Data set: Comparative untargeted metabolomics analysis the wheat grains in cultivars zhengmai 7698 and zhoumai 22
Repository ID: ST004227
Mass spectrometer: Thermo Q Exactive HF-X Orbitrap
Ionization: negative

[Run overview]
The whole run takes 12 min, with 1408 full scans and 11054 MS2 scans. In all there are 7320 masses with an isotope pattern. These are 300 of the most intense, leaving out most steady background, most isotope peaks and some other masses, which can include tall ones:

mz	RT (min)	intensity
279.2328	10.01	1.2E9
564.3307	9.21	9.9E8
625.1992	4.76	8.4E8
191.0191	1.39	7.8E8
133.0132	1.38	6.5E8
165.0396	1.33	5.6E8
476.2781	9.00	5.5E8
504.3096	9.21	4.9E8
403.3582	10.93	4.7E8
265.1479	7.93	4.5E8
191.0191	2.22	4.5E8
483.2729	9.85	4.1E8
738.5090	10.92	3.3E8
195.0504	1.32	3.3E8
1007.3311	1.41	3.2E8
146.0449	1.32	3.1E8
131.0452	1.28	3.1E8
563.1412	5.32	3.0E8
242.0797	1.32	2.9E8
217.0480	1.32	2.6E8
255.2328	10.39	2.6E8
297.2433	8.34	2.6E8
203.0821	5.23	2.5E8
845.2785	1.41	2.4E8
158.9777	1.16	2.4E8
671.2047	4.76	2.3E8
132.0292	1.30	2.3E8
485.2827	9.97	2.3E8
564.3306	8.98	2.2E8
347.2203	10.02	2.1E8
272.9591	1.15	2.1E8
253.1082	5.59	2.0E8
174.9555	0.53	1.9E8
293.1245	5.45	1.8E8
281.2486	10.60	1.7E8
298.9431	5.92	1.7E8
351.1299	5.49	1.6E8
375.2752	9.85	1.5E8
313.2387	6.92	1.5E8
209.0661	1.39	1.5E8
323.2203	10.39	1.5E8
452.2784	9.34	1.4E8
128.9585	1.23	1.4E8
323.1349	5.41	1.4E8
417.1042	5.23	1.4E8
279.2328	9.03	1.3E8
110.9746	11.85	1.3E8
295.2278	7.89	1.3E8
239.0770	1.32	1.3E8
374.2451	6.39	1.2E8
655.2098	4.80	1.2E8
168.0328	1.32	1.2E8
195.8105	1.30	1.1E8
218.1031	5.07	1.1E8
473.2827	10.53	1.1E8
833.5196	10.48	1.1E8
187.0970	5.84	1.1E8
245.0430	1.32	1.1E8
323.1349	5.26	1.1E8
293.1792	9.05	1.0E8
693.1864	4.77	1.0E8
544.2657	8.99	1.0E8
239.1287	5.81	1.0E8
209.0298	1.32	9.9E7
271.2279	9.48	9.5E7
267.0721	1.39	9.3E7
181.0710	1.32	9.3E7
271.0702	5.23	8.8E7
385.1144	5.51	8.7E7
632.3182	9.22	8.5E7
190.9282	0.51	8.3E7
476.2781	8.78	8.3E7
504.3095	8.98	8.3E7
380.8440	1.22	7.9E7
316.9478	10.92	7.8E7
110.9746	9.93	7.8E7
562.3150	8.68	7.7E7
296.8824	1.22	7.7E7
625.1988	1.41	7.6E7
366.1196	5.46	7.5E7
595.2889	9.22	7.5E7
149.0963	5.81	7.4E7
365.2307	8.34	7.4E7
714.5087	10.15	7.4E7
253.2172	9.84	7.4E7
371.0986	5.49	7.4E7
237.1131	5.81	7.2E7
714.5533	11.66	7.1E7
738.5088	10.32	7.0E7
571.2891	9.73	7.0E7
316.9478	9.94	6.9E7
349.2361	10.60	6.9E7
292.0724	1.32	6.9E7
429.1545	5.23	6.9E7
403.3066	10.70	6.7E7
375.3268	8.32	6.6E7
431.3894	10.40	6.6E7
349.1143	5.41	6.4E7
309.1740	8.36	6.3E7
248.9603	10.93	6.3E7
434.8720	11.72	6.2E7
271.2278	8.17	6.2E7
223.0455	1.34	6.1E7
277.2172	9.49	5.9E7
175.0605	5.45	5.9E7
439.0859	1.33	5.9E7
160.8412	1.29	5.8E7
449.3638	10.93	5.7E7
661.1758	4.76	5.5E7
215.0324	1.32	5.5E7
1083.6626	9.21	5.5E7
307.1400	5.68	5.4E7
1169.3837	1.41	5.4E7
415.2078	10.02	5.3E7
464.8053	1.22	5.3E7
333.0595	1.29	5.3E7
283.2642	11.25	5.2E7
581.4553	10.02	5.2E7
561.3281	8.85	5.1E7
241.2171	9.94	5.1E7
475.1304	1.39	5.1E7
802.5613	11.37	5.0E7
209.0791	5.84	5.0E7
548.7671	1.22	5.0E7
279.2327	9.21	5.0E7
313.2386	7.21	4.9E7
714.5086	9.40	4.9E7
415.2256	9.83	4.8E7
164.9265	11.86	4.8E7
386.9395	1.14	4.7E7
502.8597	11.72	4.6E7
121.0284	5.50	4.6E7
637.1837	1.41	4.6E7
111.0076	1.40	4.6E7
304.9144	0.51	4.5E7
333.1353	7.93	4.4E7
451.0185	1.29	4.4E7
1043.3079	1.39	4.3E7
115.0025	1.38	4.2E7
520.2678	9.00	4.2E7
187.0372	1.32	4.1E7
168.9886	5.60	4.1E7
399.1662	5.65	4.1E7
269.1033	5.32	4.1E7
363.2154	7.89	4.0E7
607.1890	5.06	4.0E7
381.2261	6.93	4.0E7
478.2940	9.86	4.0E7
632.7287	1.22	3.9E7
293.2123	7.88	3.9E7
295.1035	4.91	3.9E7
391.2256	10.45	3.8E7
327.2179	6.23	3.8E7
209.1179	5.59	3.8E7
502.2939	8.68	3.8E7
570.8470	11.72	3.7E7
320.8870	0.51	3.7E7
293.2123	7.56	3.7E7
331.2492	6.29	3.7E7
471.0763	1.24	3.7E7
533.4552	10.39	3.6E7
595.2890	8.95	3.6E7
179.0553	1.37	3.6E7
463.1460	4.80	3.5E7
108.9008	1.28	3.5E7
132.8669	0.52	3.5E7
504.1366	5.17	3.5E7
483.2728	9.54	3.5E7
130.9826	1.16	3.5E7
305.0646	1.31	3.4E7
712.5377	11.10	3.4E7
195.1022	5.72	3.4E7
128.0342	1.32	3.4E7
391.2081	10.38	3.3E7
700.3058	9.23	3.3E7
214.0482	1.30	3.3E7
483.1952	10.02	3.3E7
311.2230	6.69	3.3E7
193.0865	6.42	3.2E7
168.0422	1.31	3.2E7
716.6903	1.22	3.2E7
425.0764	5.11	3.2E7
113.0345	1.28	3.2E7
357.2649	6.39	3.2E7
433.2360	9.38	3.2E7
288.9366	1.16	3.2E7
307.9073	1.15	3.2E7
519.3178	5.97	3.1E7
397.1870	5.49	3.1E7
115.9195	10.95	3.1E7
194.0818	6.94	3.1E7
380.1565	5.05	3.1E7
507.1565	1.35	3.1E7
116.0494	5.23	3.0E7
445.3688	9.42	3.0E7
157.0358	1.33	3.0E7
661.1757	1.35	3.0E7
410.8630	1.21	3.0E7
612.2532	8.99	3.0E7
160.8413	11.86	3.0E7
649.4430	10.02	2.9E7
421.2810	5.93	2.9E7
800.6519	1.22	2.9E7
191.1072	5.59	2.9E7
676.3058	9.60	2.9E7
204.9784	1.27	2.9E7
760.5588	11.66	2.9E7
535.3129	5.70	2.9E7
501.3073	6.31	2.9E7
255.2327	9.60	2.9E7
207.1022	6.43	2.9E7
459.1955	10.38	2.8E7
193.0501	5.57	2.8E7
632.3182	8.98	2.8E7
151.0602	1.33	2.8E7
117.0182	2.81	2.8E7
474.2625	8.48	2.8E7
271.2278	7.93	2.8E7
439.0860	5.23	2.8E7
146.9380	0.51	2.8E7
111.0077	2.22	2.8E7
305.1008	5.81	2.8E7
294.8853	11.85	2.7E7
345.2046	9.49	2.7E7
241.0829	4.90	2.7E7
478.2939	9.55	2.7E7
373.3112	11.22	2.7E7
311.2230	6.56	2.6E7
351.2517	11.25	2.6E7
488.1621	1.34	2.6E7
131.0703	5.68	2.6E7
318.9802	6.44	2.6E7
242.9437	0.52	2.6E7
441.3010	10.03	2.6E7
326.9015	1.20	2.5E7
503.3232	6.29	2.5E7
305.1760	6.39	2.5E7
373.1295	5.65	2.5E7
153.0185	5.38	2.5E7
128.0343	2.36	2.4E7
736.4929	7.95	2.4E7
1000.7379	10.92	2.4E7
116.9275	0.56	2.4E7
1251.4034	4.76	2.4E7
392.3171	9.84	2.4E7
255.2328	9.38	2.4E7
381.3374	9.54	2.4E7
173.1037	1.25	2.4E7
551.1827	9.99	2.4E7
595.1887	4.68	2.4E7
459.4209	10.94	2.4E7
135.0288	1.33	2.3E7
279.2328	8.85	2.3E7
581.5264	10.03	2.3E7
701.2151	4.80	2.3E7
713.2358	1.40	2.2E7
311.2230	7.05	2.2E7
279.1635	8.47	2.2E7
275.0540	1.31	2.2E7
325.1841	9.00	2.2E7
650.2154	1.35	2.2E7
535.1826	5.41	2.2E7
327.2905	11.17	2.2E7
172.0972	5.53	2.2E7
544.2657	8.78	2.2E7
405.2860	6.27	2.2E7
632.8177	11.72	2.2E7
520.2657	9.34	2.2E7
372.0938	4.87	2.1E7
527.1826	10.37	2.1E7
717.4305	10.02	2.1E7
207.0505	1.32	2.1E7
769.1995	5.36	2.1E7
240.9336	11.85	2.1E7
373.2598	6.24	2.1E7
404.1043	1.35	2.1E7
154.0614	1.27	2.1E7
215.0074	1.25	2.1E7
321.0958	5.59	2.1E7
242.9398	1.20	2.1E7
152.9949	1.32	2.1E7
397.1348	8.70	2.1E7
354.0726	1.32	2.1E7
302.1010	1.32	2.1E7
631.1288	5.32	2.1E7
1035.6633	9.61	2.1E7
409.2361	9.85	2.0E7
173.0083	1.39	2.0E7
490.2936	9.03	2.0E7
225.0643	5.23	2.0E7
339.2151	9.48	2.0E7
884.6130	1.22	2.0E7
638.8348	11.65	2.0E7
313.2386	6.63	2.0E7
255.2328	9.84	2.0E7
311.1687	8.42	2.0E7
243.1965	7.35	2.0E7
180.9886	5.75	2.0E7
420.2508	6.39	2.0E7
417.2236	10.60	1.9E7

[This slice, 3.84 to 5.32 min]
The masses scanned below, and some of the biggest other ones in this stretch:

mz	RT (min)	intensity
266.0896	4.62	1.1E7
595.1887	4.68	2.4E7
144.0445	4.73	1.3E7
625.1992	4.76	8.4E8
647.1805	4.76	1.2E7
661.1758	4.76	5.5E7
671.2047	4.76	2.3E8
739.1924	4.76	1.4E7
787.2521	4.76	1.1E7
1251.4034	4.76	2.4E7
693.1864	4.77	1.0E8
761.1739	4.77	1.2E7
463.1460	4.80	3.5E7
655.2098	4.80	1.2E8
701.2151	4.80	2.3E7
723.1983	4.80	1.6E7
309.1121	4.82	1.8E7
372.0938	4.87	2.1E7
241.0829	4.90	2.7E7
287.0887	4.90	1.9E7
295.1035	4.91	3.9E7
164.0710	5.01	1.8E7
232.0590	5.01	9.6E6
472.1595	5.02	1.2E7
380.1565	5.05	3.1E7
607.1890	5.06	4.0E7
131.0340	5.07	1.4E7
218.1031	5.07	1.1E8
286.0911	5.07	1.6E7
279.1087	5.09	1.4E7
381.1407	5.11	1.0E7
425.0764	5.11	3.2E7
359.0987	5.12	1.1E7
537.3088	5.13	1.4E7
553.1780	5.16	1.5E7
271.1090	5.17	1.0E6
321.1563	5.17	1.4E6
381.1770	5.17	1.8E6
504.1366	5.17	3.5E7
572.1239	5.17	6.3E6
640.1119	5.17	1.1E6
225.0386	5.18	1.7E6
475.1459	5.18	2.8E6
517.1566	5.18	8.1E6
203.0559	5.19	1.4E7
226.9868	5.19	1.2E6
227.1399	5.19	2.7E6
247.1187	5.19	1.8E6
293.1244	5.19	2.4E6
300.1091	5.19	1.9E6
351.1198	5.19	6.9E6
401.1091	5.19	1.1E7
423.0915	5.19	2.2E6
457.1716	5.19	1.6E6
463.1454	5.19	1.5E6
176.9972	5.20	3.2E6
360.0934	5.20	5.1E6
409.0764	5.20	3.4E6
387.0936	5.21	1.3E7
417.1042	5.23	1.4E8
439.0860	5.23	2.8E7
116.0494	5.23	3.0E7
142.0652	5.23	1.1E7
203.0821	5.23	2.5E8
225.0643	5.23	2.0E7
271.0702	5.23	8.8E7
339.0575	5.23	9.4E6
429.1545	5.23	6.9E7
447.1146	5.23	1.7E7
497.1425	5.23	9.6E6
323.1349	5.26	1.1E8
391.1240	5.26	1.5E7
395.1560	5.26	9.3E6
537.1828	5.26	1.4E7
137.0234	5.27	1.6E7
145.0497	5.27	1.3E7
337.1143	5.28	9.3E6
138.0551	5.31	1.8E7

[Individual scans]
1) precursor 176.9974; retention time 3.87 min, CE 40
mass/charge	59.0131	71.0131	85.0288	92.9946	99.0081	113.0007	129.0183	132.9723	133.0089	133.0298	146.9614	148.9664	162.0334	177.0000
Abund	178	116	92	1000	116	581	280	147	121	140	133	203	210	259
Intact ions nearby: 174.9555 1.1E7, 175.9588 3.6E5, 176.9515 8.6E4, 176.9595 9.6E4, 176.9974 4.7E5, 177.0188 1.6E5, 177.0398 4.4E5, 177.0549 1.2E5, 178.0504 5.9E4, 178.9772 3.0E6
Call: Unassigned. The spectrum may be mixed.

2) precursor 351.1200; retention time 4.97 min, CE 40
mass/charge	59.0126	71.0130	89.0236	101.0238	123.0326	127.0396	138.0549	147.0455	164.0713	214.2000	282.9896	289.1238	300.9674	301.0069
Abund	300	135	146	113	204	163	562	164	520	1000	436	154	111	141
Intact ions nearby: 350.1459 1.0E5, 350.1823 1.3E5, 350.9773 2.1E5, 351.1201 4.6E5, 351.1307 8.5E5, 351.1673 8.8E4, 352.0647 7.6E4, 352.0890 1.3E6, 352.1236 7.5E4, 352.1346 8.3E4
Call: Not annotated. The spectrum may be mixed.

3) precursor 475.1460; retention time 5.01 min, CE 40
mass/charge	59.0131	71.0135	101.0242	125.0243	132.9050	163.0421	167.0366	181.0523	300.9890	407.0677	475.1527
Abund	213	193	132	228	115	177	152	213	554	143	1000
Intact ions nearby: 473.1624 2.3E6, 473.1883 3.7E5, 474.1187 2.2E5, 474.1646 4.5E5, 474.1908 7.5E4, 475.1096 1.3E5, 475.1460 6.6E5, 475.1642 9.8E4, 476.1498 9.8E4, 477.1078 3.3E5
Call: Unknown.

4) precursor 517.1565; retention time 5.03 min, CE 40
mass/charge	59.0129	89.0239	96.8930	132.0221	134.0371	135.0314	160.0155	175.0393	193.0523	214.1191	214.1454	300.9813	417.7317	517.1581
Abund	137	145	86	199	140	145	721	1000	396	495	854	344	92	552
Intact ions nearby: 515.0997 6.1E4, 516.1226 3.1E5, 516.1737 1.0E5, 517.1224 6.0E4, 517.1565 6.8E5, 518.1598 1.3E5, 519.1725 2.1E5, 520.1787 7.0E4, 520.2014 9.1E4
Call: No confident match or formula.

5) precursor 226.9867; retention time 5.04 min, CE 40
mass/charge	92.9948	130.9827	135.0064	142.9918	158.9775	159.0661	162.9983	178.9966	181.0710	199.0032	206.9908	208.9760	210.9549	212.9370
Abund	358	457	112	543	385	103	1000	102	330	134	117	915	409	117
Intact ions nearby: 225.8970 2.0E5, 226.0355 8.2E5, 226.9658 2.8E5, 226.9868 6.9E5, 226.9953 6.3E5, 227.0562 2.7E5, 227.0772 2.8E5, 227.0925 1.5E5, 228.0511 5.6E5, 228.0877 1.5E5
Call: Not annotated. The spectrum may be mixed.

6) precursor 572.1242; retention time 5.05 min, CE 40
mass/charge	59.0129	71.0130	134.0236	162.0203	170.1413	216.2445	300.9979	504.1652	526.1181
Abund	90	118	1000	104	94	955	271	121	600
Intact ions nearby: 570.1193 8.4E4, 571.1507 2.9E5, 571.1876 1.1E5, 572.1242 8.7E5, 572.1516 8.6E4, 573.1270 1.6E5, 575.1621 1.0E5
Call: Ion formula probably C21H27NNaO16-. This ion alone may not settle the call.

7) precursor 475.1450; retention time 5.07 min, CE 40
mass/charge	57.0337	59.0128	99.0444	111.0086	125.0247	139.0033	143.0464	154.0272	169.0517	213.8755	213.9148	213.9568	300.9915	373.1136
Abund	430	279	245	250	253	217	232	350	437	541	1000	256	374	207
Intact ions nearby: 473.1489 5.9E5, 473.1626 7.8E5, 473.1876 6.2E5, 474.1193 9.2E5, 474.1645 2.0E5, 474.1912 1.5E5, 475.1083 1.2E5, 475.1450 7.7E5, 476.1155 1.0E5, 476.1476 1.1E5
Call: Ion formula probably C20H27O13-. This ion alone may not settle the call.

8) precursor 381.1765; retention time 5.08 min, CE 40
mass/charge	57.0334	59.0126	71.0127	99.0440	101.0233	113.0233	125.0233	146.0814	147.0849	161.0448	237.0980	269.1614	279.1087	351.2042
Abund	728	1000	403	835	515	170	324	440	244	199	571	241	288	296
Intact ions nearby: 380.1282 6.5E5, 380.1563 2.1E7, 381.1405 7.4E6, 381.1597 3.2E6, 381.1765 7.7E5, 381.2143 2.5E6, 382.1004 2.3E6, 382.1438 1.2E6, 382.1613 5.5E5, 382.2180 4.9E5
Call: The ion is C16H29O10-. Estimated probability 0.91.
Peak assignments:
m/z 161.0448 C6H9O5-
m/z 125.0233 C6H5O3-
m/z 113.0233 C5H5O3-
m/z 101.0233 C4H5O3-
m/z 99.0440 C5H7O2-
m/z 71.0127 C3H3O2-
m/z 59.0126 C2H3O2-
m/z 57.0334 C3H5O-

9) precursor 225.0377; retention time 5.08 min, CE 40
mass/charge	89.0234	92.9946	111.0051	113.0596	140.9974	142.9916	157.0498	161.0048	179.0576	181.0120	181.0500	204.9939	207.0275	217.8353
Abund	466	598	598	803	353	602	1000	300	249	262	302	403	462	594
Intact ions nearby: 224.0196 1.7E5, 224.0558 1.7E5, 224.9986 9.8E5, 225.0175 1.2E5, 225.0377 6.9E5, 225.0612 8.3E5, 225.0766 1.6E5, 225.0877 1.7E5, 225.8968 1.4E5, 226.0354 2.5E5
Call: Ion formula probably C8H10NaO6-. This ion alone may not settle the call. The spectrum may be mixed.

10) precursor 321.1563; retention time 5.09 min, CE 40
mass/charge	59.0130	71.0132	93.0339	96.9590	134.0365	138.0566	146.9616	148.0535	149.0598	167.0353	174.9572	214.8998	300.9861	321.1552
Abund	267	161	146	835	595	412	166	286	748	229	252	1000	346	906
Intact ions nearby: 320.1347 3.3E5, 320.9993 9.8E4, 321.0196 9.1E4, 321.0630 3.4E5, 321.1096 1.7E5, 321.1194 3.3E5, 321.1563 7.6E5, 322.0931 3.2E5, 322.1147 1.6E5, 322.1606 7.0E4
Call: No annotation. The spectrum may be mixed.

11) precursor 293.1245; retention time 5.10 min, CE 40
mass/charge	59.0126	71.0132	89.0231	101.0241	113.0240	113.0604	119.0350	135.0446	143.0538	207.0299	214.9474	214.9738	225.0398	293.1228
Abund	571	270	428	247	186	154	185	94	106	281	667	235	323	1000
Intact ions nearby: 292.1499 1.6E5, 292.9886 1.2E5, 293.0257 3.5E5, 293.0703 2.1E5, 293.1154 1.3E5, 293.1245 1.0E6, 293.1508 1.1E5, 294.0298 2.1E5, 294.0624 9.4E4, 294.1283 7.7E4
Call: Ion formula probably C12H21O8-.

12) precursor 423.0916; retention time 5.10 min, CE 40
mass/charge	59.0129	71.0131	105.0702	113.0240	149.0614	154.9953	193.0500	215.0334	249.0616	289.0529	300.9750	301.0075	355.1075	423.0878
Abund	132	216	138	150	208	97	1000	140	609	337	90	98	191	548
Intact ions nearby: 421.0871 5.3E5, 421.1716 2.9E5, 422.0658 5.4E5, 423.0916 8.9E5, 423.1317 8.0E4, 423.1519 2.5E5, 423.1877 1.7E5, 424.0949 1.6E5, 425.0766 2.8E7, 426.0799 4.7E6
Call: Ion formula probably C17H20NaO11-. This ion alone may not settle the call. Estimated probability 0.79.
Peak assignments:
m/z 423.0878 C17H20NaO11- (precursor)
m/z 289.0529 C9H14NaO9-
m/z 215.0334 C12H7O4-
m/z 193.0500 C10H9O4-
m/z 154.9953 C4H4NaO5-
m/z 113.0240 C5H5O3-
m/z 105.0702 C8H9-
m/z 71.0131 C3H3O2-
m/z 59.0129 C2H3O2-

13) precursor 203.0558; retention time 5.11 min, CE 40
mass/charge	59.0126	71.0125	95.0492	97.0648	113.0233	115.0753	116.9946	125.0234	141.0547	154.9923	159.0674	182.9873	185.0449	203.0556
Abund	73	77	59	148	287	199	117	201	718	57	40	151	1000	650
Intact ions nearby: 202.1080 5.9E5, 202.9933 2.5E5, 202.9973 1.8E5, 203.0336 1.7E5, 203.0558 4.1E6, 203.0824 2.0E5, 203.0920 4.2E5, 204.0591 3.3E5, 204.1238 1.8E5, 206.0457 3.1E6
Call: The ion is C8H11O6-. Estimated probability 1.00.
Peak assignments:
m/z 203.0556 C8H11O6- (precursor)
m/z 185.0449 C8H9O5-
m/z 141.0547 C7H9O3-
m/z 125.0234 C6H5O3-
m/z 115.0753 C6H11O2-
m/z 113.0233 C5H5O3-
m/z 97.0648 C6H9O-
m/z 95.0492 C6H7O-
m/z 71.0125 C3H3O2-
m/z 59.0126 C2H3O2-

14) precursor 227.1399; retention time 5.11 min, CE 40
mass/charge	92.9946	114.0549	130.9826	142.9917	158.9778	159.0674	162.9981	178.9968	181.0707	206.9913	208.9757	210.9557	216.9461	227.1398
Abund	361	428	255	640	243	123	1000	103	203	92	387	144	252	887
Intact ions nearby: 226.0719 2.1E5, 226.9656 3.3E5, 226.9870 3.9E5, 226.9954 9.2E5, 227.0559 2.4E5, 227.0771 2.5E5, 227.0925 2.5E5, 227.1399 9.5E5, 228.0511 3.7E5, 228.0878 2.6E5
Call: Not annotated. The spectrum may be mixed.

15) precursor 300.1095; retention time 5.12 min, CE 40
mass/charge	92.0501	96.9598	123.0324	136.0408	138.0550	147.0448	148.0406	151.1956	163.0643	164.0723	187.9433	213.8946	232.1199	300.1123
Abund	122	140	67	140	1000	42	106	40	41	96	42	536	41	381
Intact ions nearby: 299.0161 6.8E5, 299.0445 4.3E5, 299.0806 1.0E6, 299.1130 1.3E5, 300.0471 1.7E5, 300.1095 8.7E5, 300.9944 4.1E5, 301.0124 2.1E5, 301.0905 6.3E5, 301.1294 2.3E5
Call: C13H18NO7-; most likely C13H19NO7 as [M-H]-. No structure assigned. A better scan would help confirm this. Estimated probability 0.92.
Peak assignments:
m/z 147.0448 C9H7O2-
m/z 138.0550 C7H8NO2-
m/z 92.0501 C6H6N-
Ranked candidates for C13H19NO7 [M-H]-:
0.29 CCC1=C(C)C(=O)N(C2OC(CO)C(O)C(O)C2O)C1=O
0.71 something else

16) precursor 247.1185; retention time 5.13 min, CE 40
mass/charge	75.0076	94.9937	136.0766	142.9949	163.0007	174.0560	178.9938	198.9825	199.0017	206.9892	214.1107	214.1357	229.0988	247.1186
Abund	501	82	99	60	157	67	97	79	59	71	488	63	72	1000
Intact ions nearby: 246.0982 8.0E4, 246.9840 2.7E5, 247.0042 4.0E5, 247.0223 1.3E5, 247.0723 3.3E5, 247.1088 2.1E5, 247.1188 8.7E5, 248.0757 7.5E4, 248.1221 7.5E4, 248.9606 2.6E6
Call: Not annotated. The spectrum may be mixed.

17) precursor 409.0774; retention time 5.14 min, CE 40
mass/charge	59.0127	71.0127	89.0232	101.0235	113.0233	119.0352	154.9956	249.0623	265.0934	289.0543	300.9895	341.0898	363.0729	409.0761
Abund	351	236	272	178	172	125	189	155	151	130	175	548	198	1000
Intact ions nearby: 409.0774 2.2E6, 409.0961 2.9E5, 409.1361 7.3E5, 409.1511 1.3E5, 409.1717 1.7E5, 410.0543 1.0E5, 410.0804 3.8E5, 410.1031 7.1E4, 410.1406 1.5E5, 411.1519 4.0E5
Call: No confident match or formula.

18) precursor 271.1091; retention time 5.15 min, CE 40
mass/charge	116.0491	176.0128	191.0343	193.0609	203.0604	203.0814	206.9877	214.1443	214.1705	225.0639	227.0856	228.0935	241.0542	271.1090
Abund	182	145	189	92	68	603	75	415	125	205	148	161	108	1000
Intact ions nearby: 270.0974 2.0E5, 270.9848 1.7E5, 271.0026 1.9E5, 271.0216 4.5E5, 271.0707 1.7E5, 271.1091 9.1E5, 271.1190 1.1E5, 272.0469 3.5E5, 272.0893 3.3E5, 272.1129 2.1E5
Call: Unassigned. The spectrum may be mixed.

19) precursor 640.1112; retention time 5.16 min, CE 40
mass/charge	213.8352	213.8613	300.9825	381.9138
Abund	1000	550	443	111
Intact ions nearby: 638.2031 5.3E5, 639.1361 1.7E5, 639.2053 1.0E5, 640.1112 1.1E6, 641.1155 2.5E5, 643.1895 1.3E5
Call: Reads as inorganic or metal-containing ion. Estimated probability 0.65.

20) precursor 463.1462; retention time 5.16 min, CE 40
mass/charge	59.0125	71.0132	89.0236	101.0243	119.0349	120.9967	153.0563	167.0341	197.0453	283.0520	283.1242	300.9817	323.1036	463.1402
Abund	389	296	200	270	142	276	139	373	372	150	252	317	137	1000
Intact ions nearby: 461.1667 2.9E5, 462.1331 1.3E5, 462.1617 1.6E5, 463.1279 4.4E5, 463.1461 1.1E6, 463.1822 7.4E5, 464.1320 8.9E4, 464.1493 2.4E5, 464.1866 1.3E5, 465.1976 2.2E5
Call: Ion formula probably C19H27O13-. The spectrum may be mixed.

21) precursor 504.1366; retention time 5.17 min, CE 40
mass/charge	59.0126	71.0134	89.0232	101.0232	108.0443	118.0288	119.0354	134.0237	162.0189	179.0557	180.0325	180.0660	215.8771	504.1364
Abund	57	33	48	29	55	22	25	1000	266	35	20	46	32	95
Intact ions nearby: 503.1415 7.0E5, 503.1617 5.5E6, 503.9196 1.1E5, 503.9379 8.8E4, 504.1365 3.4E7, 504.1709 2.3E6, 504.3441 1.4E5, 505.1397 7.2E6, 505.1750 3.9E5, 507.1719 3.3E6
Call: [M-H]- of C20H27NO14: DIBOA + O-Hex-Hex, O=C1C(OC2OC(CO)C(OC3OC(CO)C(O)C(O)C3O)C(O)C2O)Oc2ccccc2N1O, or an isomer much like it. Estimated probability 0.97. Likely class: Benzoxazines.
Peak assignments:
m/z 504.1364 C20H26NO14- (precursor)
m/z 180.0660 C9H10NO3-
m/z 134.0237 C7H4NO2-
m/z 108.0443 C6H6NO-
m/z 89.0232 C3H5O3-
m/z 59.0126 C2H3O2-
Ranked candidates for C20H27NO14 [M-H]-:
0.13 DIBOA + O-Hex-Hex, O=C1C(OC2OC(CO)C(OC3OC(CO)C(O)C(O)C3O)C(O)C2O)Oc2ccccc2N1O
0.06 O=C1C(OC2OC(CO)C(O)C(OC3OC(CO)C(O)C(O)C3O)C2O)Oc2ccccc2N1O (in silico)
0.81 something else

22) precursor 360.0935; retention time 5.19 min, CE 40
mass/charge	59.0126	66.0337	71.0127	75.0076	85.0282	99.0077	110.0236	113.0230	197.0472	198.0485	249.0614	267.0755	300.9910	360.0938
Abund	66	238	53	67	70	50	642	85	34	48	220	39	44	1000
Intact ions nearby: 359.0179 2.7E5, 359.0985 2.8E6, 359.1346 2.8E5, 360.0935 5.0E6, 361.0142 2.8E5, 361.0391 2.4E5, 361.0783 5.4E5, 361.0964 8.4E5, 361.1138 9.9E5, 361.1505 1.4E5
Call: No annotation.

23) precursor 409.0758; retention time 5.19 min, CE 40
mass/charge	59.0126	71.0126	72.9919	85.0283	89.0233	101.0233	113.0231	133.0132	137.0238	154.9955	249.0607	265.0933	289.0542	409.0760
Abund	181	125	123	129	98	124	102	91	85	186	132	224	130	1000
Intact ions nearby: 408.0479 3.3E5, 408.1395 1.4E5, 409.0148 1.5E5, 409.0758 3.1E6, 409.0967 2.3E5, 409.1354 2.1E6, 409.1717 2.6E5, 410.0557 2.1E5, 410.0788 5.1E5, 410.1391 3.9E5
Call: Unassigned.

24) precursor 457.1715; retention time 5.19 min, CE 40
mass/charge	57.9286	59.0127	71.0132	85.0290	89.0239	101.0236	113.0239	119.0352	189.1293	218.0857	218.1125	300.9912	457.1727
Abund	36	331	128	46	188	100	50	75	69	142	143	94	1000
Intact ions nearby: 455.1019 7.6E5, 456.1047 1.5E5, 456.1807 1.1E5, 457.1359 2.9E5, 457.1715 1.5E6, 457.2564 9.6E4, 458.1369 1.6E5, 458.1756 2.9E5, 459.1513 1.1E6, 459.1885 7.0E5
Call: No confident match or formula.

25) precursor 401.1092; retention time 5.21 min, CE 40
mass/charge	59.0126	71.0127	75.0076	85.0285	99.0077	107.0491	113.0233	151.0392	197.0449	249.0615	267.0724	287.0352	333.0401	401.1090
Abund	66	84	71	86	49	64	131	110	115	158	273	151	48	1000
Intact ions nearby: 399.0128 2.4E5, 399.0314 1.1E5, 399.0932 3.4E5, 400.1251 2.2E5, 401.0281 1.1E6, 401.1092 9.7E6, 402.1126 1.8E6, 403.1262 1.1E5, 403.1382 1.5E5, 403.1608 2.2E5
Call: No annotation.

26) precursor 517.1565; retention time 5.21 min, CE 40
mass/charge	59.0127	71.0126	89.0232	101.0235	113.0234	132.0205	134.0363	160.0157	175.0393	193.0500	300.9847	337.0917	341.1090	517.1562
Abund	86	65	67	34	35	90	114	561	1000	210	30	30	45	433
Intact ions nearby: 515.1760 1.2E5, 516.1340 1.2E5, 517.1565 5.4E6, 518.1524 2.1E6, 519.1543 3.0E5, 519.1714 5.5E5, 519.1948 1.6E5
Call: C22H29O14-; most likely C22H30O14 as [M-H]-. No structure assigned. Estimated probability 0.99. Likely class: Cinnamic acids and derivatives.
Peak assignments:
m/z 517.1562 C22H29O14- (precursor)
m/z 193.0500 C10H9O4-
m/z 175.0393 C10H7O3-
m/z 134.0363 C8H6O2-•
m/z 89.0232 C3H5O3-
m/z 71.0126 C3H3O2-
m/z 59.0127 C2H3O2-
Ranked candidates for C22H30O14 [M-H]-:
0.16 Arillatose B, COc1cc(C=CC(=O)OCC2OC(OC3(CO)OC(CO)C(O)C3O)C(O)C(O)C2O)ccc1O
0.07 COc1cc(C=CC(=O)OCC2OC(CO)(OC3OC(CO)C(O)C(O)C3O)C(O)C2O)ccc1O
0.77 something else

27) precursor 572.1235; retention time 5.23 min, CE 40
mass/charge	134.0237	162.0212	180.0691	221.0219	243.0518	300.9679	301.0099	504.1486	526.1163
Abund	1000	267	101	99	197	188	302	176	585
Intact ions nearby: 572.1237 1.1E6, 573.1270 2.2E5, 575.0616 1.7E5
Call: Comes out with scan 21, and the two masses fit one molecule, C20H27NO14, as [M-H]- there and [M-H+HCOONa]- here. The ion is then C21H27NNaO16-.
Peak assignments:
m/z 526.1163 C20H25NNaO14-
m/z 243.0518 C13H9NO4-•
m/z 134.0237 C7H4NO2-

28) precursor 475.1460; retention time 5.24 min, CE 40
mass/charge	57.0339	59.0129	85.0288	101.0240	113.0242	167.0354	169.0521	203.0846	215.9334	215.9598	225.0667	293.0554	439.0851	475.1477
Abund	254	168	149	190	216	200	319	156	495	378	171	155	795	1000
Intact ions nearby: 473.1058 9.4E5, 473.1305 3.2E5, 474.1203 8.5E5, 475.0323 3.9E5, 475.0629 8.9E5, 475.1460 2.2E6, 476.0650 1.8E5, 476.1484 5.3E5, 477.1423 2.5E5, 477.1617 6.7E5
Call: No annotation.

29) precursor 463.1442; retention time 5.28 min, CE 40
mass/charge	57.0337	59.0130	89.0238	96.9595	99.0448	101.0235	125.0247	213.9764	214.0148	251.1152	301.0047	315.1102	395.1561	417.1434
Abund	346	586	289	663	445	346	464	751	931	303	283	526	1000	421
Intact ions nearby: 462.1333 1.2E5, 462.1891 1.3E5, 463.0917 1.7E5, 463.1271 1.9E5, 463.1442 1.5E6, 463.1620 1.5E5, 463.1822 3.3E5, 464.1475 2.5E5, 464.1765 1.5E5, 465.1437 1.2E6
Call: The ion is C19H27O13-. A better scan would help confirm this.

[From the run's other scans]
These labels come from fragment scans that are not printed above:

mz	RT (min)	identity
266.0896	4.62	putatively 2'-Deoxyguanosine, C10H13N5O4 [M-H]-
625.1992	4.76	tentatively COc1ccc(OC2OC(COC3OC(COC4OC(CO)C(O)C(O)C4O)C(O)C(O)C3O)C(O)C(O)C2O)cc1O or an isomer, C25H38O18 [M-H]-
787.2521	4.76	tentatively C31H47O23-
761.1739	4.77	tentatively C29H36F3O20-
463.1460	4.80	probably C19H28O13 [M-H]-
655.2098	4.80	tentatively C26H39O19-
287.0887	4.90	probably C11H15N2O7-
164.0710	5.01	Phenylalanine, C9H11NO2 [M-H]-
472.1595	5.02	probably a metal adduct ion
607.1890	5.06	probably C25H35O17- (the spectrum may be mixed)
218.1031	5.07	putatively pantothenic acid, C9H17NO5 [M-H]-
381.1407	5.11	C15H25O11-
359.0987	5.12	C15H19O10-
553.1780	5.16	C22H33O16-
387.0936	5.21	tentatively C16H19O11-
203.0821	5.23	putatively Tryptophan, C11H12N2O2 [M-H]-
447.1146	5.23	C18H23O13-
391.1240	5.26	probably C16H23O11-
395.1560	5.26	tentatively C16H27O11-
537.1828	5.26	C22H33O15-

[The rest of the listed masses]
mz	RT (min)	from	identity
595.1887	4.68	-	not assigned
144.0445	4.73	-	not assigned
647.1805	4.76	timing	probably [M+Na-2H]- of the molecule that gives 625.1992 (C25H38O18)
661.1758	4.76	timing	probably [M+Cl]- of the molecule that gives 625.1992 (C25H38O18)
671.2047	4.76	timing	probably [M+HCOO]- of the molecule that gives 625.1992 (C25H38O18)
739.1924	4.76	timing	probably [M+CF3COO]- of the molecule that gives 625.1992 (C25H38O18)
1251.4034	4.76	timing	probably [2M-H]- of the molecule that gives 625.1992 (C25H38O18)
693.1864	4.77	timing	probably [M-H+HCOONa]- of the molecule that gives 625.1992 (C25H38O18)
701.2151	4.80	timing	probably [M+HCOO]- of the molecule that gives 655.2098 (tentatively C26H40O19)
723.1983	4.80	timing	probably [M-H+HCOONa]- of the molecule that gives 655.2098 (tentatively C26H40O19)
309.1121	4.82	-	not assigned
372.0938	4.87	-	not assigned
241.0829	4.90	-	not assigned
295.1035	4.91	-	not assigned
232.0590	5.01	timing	probably [M-H+HCOONa]- of the molecule that gives 164.0710 (Phenylalanine)
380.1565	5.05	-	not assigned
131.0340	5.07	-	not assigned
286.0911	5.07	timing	probably [M-H+HCOONa]- of the molecule that gives 218.1031 (putatively pantothenic acid)
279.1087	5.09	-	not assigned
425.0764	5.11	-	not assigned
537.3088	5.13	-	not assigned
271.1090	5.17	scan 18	not assigned
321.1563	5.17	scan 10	not assigned
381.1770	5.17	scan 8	C16H29O10-
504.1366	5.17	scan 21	DIBOA + O-Hex-Hex or an isomer, C20H27NO14 [M-H]-
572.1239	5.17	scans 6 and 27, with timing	probably [M-H+HCOONa]- of the molecule that gives 504.1366 (DIBOA + O-Hex-Hex or an isomer)
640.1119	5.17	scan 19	probably an inorganic or metal-containing ion
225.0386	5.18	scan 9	tentatively C8H10NaO6- (the spectrum may be mixed)
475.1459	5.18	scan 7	tentatively C20H27O13-
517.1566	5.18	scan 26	probably C22H30O14 [M-H]-
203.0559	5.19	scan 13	C8H11O6-
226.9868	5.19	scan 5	not assigned
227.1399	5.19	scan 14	not assigned
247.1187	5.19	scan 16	not assigned
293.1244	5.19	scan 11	tentatively C12H21O8-
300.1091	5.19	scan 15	probably C13H19NO7 [M-H]-
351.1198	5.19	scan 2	not assigned
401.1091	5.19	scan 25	not assigned
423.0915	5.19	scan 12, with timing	probably [M-H+CH3COONa]- of the molecule that gives 387.0936 (tentatively C15H18O9)
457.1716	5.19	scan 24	not assigned
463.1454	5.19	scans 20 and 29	tentatively C19H27O13- (the spectrum may be mixed)
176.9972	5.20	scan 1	not assigned
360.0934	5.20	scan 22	not assigned
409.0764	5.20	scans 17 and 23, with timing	probably [M-H+HCOONa]- of the molecule that gives 387.0936 (tentatively C15H18O9)
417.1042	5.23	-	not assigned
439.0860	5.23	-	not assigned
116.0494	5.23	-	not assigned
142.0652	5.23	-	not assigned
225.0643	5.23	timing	probably [M+Na-2H]- of the molecule that gives 203.0821 (putatively Tryptophan)
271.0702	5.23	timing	probably [M-H+HCOONa]- of the molecule that gives 203.0821 (putatively Tryptophan)
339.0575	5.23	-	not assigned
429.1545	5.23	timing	probably [2M+Na-2H]- of the molecule that gives 203.0821 (putatively Tryptophan)
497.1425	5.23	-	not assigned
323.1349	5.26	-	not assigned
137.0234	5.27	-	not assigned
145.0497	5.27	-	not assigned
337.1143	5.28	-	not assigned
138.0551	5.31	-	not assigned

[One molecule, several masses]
- At 4.76 min, 7 masses probably come from one molecule, tentatively COc1ccc(OC2OC(COC3OC(COC4OC(CO)C(O)C(O)C4O)C(O)C(O)C3O)C(O)C(O)C2O)cc1O or an isomer (C25H38O18): 625.1992 [M-H]-, 671.2047 [M+HCOO]-, 661.1758 [M+Cl]-, 647.1805 [M+Na-2H]-, 693.1864 [M-H+HCOONa]-, 739.1924 [M+CF3COO]- and 1251.4034 [2M-H]-.
- At 4.80 min, 3 masses probably come from one molecule, C26H40O19: 655.2098 [M-H]-, 701.2151 [M+HCOO]- and 723.1983 [M-H+HCOONa]-.
- At 5.01 min, 2 masses probably come from one molecule, Phenylalanine (C9H11NO2): 164.0710 [M-H]- and 232.0590 [M-H+HCOONa]-.
- At 5.07 min, 2 masses probably come from one molecule, putatively pantothenic acid (C9H17NO5): 218.1031 [M-H]- and 286.0911 [M-H+HCOONa]-.
- At 5.17 min, 2 masses probably come from one molecule, DIBOA + O-Hex-Hex or an isomer (C20H27NO14): 504.1366 [M-H]- and 572.1239 [M-H+HCOONa]-.
- At 5.21 min, 3 masses probably come from one molecule, C15H18O9: 387.0936 [M+HCOO]-, 409.0764 [M-H+HCOONa]- and 423.0915 [M-H+CH3COONa]-.
- At 5.23 min, 4 masses probably come from one molecule, putatively Tryptophan (C11H12N2O2): 203.0821 [M-H]-, 225.0643 [M+Na-2H]-, 271.0702 [M-H+HCOONa]- and 429.1545 [2M+Na-2H]-.